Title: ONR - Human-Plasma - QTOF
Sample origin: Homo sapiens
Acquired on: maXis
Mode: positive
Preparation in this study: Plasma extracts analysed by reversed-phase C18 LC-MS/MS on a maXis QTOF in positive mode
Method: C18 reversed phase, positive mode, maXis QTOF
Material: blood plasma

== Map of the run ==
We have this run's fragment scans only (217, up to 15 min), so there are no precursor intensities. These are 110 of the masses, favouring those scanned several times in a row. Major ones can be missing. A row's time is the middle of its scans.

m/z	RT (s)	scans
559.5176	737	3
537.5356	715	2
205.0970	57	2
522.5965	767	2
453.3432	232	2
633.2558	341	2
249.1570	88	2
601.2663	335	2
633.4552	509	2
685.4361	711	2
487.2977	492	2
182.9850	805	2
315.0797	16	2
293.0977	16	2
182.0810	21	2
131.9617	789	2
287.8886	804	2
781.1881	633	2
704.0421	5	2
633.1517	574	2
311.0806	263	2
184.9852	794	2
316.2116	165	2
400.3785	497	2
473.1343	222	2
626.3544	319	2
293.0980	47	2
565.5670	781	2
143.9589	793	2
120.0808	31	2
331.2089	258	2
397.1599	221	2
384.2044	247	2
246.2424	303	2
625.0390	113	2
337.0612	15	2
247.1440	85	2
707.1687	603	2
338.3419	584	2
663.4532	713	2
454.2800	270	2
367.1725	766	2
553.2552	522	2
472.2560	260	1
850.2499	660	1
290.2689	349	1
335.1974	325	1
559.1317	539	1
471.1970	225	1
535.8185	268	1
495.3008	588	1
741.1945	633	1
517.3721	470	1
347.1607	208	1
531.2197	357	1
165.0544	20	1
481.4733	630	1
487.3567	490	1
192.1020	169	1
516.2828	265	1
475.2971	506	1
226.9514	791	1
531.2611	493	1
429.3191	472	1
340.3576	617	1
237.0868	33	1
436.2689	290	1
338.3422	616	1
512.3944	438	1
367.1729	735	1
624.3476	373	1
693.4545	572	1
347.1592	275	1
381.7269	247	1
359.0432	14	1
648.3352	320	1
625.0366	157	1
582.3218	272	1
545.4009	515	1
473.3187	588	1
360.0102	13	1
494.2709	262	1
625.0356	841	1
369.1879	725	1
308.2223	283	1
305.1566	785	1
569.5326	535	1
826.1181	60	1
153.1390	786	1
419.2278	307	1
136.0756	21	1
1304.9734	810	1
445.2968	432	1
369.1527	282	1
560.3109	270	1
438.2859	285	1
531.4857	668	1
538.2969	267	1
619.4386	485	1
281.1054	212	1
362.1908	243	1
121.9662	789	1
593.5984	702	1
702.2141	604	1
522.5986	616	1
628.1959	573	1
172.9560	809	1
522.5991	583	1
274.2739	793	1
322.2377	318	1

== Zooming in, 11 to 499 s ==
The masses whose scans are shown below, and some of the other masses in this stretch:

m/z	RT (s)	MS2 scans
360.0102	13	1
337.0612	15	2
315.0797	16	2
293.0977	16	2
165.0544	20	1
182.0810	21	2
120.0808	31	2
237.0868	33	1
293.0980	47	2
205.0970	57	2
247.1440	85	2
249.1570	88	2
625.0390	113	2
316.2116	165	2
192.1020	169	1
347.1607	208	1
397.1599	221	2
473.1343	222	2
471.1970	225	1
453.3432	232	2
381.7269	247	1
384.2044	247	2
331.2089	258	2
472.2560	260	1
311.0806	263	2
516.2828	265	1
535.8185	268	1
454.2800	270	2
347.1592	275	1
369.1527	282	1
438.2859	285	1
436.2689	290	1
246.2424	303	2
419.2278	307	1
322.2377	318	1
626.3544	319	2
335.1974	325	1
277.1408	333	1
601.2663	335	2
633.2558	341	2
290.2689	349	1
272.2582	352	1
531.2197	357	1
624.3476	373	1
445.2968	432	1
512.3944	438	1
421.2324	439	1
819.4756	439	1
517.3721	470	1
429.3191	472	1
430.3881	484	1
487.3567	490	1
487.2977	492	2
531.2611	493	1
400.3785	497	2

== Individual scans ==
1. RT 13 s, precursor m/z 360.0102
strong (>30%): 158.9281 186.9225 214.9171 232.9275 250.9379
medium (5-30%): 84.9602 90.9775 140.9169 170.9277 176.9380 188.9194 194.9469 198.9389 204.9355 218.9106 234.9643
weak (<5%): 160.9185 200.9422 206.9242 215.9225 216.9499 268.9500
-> Reads as inorganic or metal-containing ion. Estimated probability 0.80.

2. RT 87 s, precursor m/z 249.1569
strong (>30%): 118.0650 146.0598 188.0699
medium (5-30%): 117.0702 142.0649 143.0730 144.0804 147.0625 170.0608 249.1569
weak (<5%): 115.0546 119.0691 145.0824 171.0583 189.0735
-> Ion formula C12H22N2NaO2+; adduct and structure open. This ion alone may not settle the call. Some main peaks are unassigned, so the spectrum may be mixed.

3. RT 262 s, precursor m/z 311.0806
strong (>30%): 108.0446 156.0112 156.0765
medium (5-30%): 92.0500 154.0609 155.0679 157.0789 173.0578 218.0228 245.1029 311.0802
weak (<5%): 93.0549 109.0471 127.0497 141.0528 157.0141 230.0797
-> Likely Sulfadimethoxine, COc1cc(NS(=O)(=O)c2ccc(N)cc2)nc(OC)n1 (C12H14N4O4S, [M+H]+). Estimated probability 0.79.
Candidates for C12H14N4O4S [M+H]+, with the chance of each: Sulfadimethoxine, COc1cc(NS(=O)(=O)c2ccc(N)cc2)nc(OC)n1, p=79%; sulphamoprine, COc1cc(OC)nc(NS(=O)(=O)c2ccc(N)cc2)n1, p=9%; Sulfadoxine, COc1ncnc(NS(=O)(=O)c2ccc(N)cc2)c1OC, p=5%; something else, p=7%
Fragment ions: m/z 92.0500 C6H6N+ from *c1ccc(N)cc1; m/z 108.0446 C6H6NO+; m/z 154.0609 C6H8N3O2+ from *Nc1cc(OC)nc(OC)n1; m/z 156.0112 C6H6NO2S+ from *S(=O)(=O)c1ccc(N)cc1; m/z 156.0765 C6H10N3O2+ from *Nc1cc(OC)nc(OC)n1; m/z 218.0228 C6H8N3O4S+ from *S(=O)(=O)Nc1cc(OC)nc(OC)n1; m/z 245.1029 C12H13N4O2+ loss of H2O2S; m/z 311.0802 C12H15N4O4S+ (precursor)

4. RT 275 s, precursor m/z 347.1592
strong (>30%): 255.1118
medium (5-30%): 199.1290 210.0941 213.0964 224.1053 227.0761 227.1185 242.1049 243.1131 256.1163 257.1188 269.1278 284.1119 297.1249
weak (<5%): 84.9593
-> Likely formula C18H22N2O5 ([M+H]+, ion C18H23N2O5+).

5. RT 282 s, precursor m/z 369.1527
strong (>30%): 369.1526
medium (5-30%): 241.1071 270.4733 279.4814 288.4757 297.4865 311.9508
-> Best ion formula, uncertain: C16H26NaO8+. This ion alone may not settle the call.

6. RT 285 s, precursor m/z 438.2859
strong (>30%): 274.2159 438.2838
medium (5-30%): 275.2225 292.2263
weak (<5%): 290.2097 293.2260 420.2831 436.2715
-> Best ion formula, uncertain: C24H40NO6+. Estimated probability 0.57.
Fragment ions: m/z 274.2159 C18H28NO+ loss of C6H12O5; m/z 275.2225 C15H31O4+ loss of C9H9NO2; m/z 292.2263 C18H30NO2+ loss of C6H10O4; m/z 293.2260 C22H29+; m/z 438.2838 C24H40NO6+ (precursor)

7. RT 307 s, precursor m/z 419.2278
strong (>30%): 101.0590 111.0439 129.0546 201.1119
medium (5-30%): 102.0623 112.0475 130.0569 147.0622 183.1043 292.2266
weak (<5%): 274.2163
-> Tentatively (AA-BD)2 linear, O=C(O)CCCCC(=O)OCCCCOC(=O)CCCCC(=O)OCCCCO (C20H34O9, [M+H]+). Estimated probability 0.60.
Candidates for C20H34O9 [M+H]+, with the chance of each: (AA-BD)2 linear, O=C(O)CCCCC(=O)OCCCCOC(=O)CCCCC(=O)OCCCCO, p=60%; something else, p=40%
Fragment ions: m/z 101.0590 C5H9O2+; m/z 111.0439 C6H7O2+; m/z 129.0546 C6H9O3+; m/z 201.1119 C10H17O4+

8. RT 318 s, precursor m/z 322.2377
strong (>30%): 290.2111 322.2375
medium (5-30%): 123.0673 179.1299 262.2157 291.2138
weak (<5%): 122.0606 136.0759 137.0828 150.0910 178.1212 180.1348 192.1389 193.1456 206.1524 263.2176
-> Tentatively methyl 12-(5-hydroxy-6-methyl-2-pyridinyl)dodecanoate, COC(=O)CCCCCCCCCCCc1ccc(O)c(C)n1 or a related isomer (C19H31NO3, [M+H]+). Estimated probability 0.50.
Candidates for C19H31NO3 [M+H]+, with the chance of each: methyl 12-(5-hydroxy-6-methyl-2-pyridinyl)dodecanoate, COC(=O)CCCCCCCCCCCc1ccc(O)c(C)n1, p=27%; something else, p=73%
Fragment ions: m/z 122.0606 C7H8NO+; m/z 136.0759 C8H10NO+ loss of C11H22O2; m/z 179.1299 C11H17NO+•; m/z 192.1389 C12H18NO+ loss of C7H14O2; m/z 262.2157 C17H28NO+ loss of C2H4O2; m/z 290.2111 C18H28NO2+ loss of CH4O; m/z 322.2375 C19H32NO3+ (precursor)

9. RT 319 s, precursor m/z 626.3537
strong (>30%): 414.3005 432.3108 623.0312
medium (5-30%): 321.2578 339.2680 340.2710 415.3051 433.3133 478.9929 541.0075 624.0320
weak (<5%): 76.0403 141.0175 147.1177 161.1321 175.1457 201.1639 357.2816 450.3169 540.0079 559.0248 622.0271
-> Likely formula C32H51NO11 ([M+H]+, ion C32H52NO11+).

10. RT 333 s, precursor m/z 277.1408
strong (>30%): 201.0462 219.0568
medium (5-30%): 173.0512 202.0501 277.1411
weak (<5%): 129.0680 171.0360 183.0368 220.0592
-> Ion formula C14H22NaO4+; adduct and structure open. This ion alone may not settle the call. Some main peaks are unassigned, so the spectrum may be mixed.

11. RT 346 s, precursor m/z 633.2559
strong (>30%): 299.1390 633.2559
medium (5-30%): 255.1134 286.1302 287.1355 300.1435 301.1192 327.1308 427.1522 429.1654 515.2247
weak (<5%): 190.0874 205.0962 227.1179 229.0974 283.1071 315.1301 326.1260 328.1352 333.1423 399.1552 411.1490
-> Best ion formula, uncertain: C33H37N4O9+. Estimated probability 0.66.
Fragment ions: m/z 205.0962 C11H13N2O2+; m/z 227.1179 C14H15N2O+; m/z 255.1134 C15H15N2O2+; m/z 287.1355 C11H19N4O5+; m/z 299.1390 C17H19N2O3+; m/z 301.1192 C16H17N2O4+; m/z 315.1301 C12H19N4O6+; m/z 327.1308 C13H19N4O6+; m/z 399.1552 C21H23N2O6+; m/z 427.1522 C25H21N3O4+•; m/z 429.1654 C22H25N2O7+; m/z 633.2559 C33H37N4O9+ (precursor)

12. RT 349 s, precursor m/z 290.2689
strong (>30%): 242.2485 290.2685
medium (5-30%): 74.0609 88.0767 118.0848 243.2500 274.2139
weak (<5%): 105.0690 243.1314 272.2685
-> Best ion formula, uncertain: C16H36NO3+. Estimated probability 0.50.
Candidates for C16H36NO3 [M]+, with the chance of each: dodecyl-hydroxy-bis(2-hydroxyethyl)azanium, CCCCCCCCCCCC[N+](O)(CCO)CCO, p=43%; something else, p=57%
Fragment ions: m/z 74.0609 C3H8NO+; m/z 88.0767 C4H10NO+; m/z 105.0690 C8H9+; m/z 242.2485 C15H32NO+ loss of CH4O2; m/z 290.2685 C16H36NO3+ (precursor)

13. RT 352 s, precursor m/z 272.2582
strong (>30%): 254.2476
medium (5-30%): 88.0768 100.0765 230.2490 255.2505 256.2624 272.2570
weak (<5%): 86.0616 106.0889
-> Likely formula C16H33NO2 ([M+H]+, ion C16H34NO2+). Estimated probability 0.80.
Candidates for C16H33NO2 [M+H]+, with the chance of each: CCCCCCCCCCCCN1CCOC(O)C1 (in silico), p=11%; something else, p=89%
Fragment ions: m/z 100.0765 C5H10NO+ loss of C11H24O; m/z 254.2476 C16H32NO+ loss of H2O; m/z 272.2570 C16H34NO2+ (precursor)

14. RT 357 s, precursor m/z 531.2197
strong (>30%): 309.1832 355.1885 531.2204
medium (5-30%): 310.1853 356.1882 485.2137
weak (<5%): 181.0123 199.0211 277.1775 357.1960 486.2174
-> Likely formula C26H36O10 ([M+Na]+, ion C26H36NaO10+). Estimated probability 0.90.
Fragment ions: m/z 309.1832 C19H26NaO2+; m/z 355.1885 C20H28NaO4+ loss of C6H8O6; m/z 485.2137 C25H34NaO8+ loss of CH2O2; m/z 531.2204 C26H36NaO10+ (precursor)

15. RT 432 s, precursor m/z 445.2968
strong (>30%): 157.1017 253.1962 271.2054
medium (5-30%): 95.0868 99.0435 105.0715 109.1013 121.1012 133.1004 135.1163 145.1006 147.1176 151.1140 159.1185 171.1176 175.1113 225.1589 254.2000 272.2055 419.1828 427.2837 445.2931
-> Small ions: 121.1012 C9H13+, 109.1013 C8H13+.

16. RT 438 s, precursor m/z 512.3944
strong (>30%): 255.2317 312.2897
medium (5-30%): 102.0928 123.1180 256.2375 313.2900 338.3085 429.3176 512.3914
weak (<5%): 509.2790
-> Formula candidates: C29H54NO6+ 0.25.

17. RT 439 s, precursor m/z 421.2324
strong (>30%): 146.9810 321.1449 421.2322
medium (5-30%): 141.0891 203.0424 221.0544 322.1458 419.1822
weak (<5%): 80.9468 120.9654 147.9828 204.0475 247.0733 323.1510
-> Ion formula C18H39NaO7P+; adduct and structure open.

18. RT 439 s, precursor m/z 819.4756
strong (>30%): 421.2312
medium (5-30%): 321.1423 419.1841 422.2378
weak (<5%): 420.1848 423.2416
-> Best ion formula, uncertain: C36H78NaO14P2+.

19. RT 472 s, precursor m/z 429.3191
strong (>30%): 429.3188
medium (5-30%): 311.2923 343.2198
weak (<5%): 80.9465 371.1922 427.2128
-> Ion formula C24H45O6+; adduct and structure open. A better scan would help confirm this.

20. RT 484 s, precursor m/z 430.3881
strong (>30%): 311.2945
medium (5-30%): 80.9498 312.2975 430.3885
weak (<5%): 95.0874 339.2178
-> Best ion formula, uncertain: C25H52NO4+. A better scan would help confirm this. Estimated probability 0.89.
Fragment ions: m/z 311.2945 C20H39O2+ loss of C5H13NO2; m/z 430.3885 C25H52NO4+ (precursor)

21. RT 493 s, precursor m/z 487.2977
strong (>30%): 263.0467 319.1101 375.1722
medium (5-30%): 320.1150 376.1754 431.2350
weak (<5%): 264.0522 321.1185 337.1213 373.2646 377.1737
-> Tentatively CC(C)(C)c1cc2c(c(C(C)(C)C)c1)OP(=O)(O)Oc1c(cc(C(C)(C)C)cc1C(C)(C)C)C2 (C29H43O4P, [M+H]+). Estimated probability 0.53.
Candidates for C29H43O4P [M+H]+, with the chance of each: CC(C)(C)c1cc2c(c(C(C)(C)C)c1)OP(=O)(O)Oc1c(cc(C(C)(C)C)cc1C(C)(C)C)C2, p=53%; CC(C)(C)c1ccc2c(C(C)(C)C)c1Cc1c(C(C)(C)C)ccc(c1C(C)(C)C)OP(=O)(O)O2, p=4%; COP1(=O)Oc2c(cc(C(C)(C)C)cc2C(C)(C)C)-c2cc(C(C)(C)C)cc(C(C)(C)C)c2O1, p=4%; CC(C)(C)c1cc2c(c(C(C)(C)C)c1)Cc1c(cc(C(C)(C)C)cc1C(C)(C)C)OP(=O)(O)O2, p=4%; something else, p=35%
Fragment ions: m/z 263.0467 C13H12O4P+; m/z 319.1101 C17H20O4P+ loss of C12H24; m/z 375.1722 C21H28O4P+ loss of C8H16; m/z 431.2350 C25H36O4P+ loss of C4H8

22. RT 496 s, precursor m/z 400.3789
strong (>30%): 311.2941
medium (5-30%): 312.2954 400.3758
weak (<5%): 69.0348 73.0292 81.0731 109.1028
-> Tentatively 2-hydroxyethyl-dimethyl-(2-octadecanoyloxyethyl)azanium, CCCCCCCCCCCCCCCCCC(=O)OCC[N+](C)(C)CCO or a related isomer (C24H50NO3, [M]+). Estimated probability 0.51.
Candidates for C24H50NO3 [M]+, with the chance of each: 2-hydroxyethyl-dimethyl-(2-octadecanoyloxyethyl)azanium, CCCCCCCCCCCCCCCCCC(=O)OCC[N+](C)(C)CCO, p=42%; something else, p=58%
Fragment ions: m/z 311.2941 C20H39O2+ loss of C4H11NO; m/z 400.3758 C24H50NO3+ (precursor)

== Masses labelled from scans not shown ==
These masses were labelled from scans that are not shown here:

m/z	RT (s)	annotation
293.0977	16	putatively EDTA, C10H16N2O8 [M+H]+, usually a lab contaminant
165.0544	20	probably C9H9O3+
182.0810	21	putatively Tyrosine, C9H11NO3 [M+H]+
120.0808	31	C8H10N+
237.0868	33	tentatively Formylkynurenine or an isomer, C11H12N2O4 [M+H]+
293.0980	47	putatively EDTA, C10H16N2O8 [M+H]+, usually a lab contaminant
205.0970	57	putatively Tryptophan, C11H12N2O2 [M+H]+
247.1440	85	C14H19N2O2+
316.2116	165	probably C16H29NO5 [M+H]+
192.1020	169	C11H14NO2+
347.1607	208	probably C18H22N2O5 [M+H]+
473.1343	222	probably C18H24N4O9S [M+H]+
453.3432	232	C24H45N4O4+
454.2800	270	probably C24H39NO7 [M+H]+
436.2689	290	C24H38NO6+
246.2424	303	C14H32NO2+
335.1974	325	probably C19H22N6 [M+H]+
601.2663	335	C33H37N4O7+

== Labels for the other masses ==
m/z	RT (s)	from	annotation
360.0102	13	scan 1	probably an inorganic or metal-containing ion
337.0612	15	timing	probably [M+2Na-H]+ of the molecule that gives 293.0977 (putatively EDTA), usually a lab contaminant
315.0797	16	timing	probably [M+Na]+ of the molecule that gives 293.0977 (putatively EDTA), usually a lab contaminant
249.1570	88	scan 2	probably C12H22N2NaO2+ (the spectrum may be mixed)
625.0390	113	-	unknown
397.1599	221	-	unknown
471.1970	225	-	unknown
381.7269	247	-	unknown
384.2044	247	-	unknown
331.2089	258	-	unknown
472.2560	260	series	probably an ethoxylated polymer, in a series with steps of C2H4O
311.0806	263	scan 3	likely Sulfadimethoxine, C12H14N4O4S [M+H]+, often an added standard
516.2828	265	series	probably an ethoxylated polymer, in a series with steps of C2H4O
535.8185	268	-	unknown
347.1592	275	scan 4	probably C18H22N2O5 [M+H]+
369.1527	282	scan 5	tentatively C16H26NaO8+
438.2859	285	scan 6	tentatively C24H40NO6+
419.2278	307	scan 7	tentatively (AA-BD)2 linear, C20H34O9 [M+H]+, usually a lab contaminant
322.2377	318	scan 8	tentatively methyl 12-(5-hydroxy-6-methyl-2-pyridinyl)dodecanoate or an isomer, C19H31NO3 [M+H]+
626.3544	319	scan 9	probably C32H51NO11 [M+H]+
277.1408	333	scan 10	probably C14H22NaO4+ (the spectrum may be mixed)
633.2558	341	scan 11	tentatively C33H37N4O9+
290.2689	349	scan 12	tentatively C16H36NO3+
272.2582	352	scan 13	probably C16H33NO2 [M+H]+
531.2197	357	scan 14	probably C26H36O10 [M+Na]+
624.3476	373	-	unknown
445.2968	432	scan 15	unknown
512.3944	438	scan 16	unknown
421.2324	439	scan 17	probably C18H39NaO7P+
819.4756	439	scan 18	tentatively C36H78NaO14P2+
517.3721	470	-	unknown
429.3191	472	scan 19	probably C24H45O6+
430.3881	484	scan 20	tentatively C25H52NO4+
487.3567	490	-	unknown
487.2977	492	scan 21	tentatively CC(C)(C)c1cc2c(c(C(C)(C)C)c1)OP(=O)(O)Oc1c(cc(C(C)(C)C)cc1C(C)(C)C)C2, C29H43O4P [M+H]+, usually a lab contaminant
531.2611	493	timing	probably [M+2Na-H]+ of the molecule that gives 487.2977 (C29H43O4P), usually a lab contaminant
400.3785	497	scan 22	tentatively 2-hydroxyethyl-dimethyl-(2-octadecanoyloxyethyl)azanium or an isomer, C24H50NO3 [M]+, usually a lab contaminant

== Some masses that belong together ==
- At 16 s, 3 masses probably come from one molecule, putatively EDTA (C10H16N2O8), usually a lab contaminant: 293.0977 [M+H]+, 315.0797 [M+Na]+ and 337.0612 [M+2Na-H]+.
- At 492 s, 2 masses probably come from one molecule, tentatively CC(C)(C)c1cc2c(c(C(C)(C)C)c1)OP(=O)(O)Oc1c(cc(C(C)(C)C)cc1C(C)(C)C)C2 (C29H43O4P), usually a lab contaminant: 487.2977 [M+H]+ and 531.2611 [M+2Na-H]+.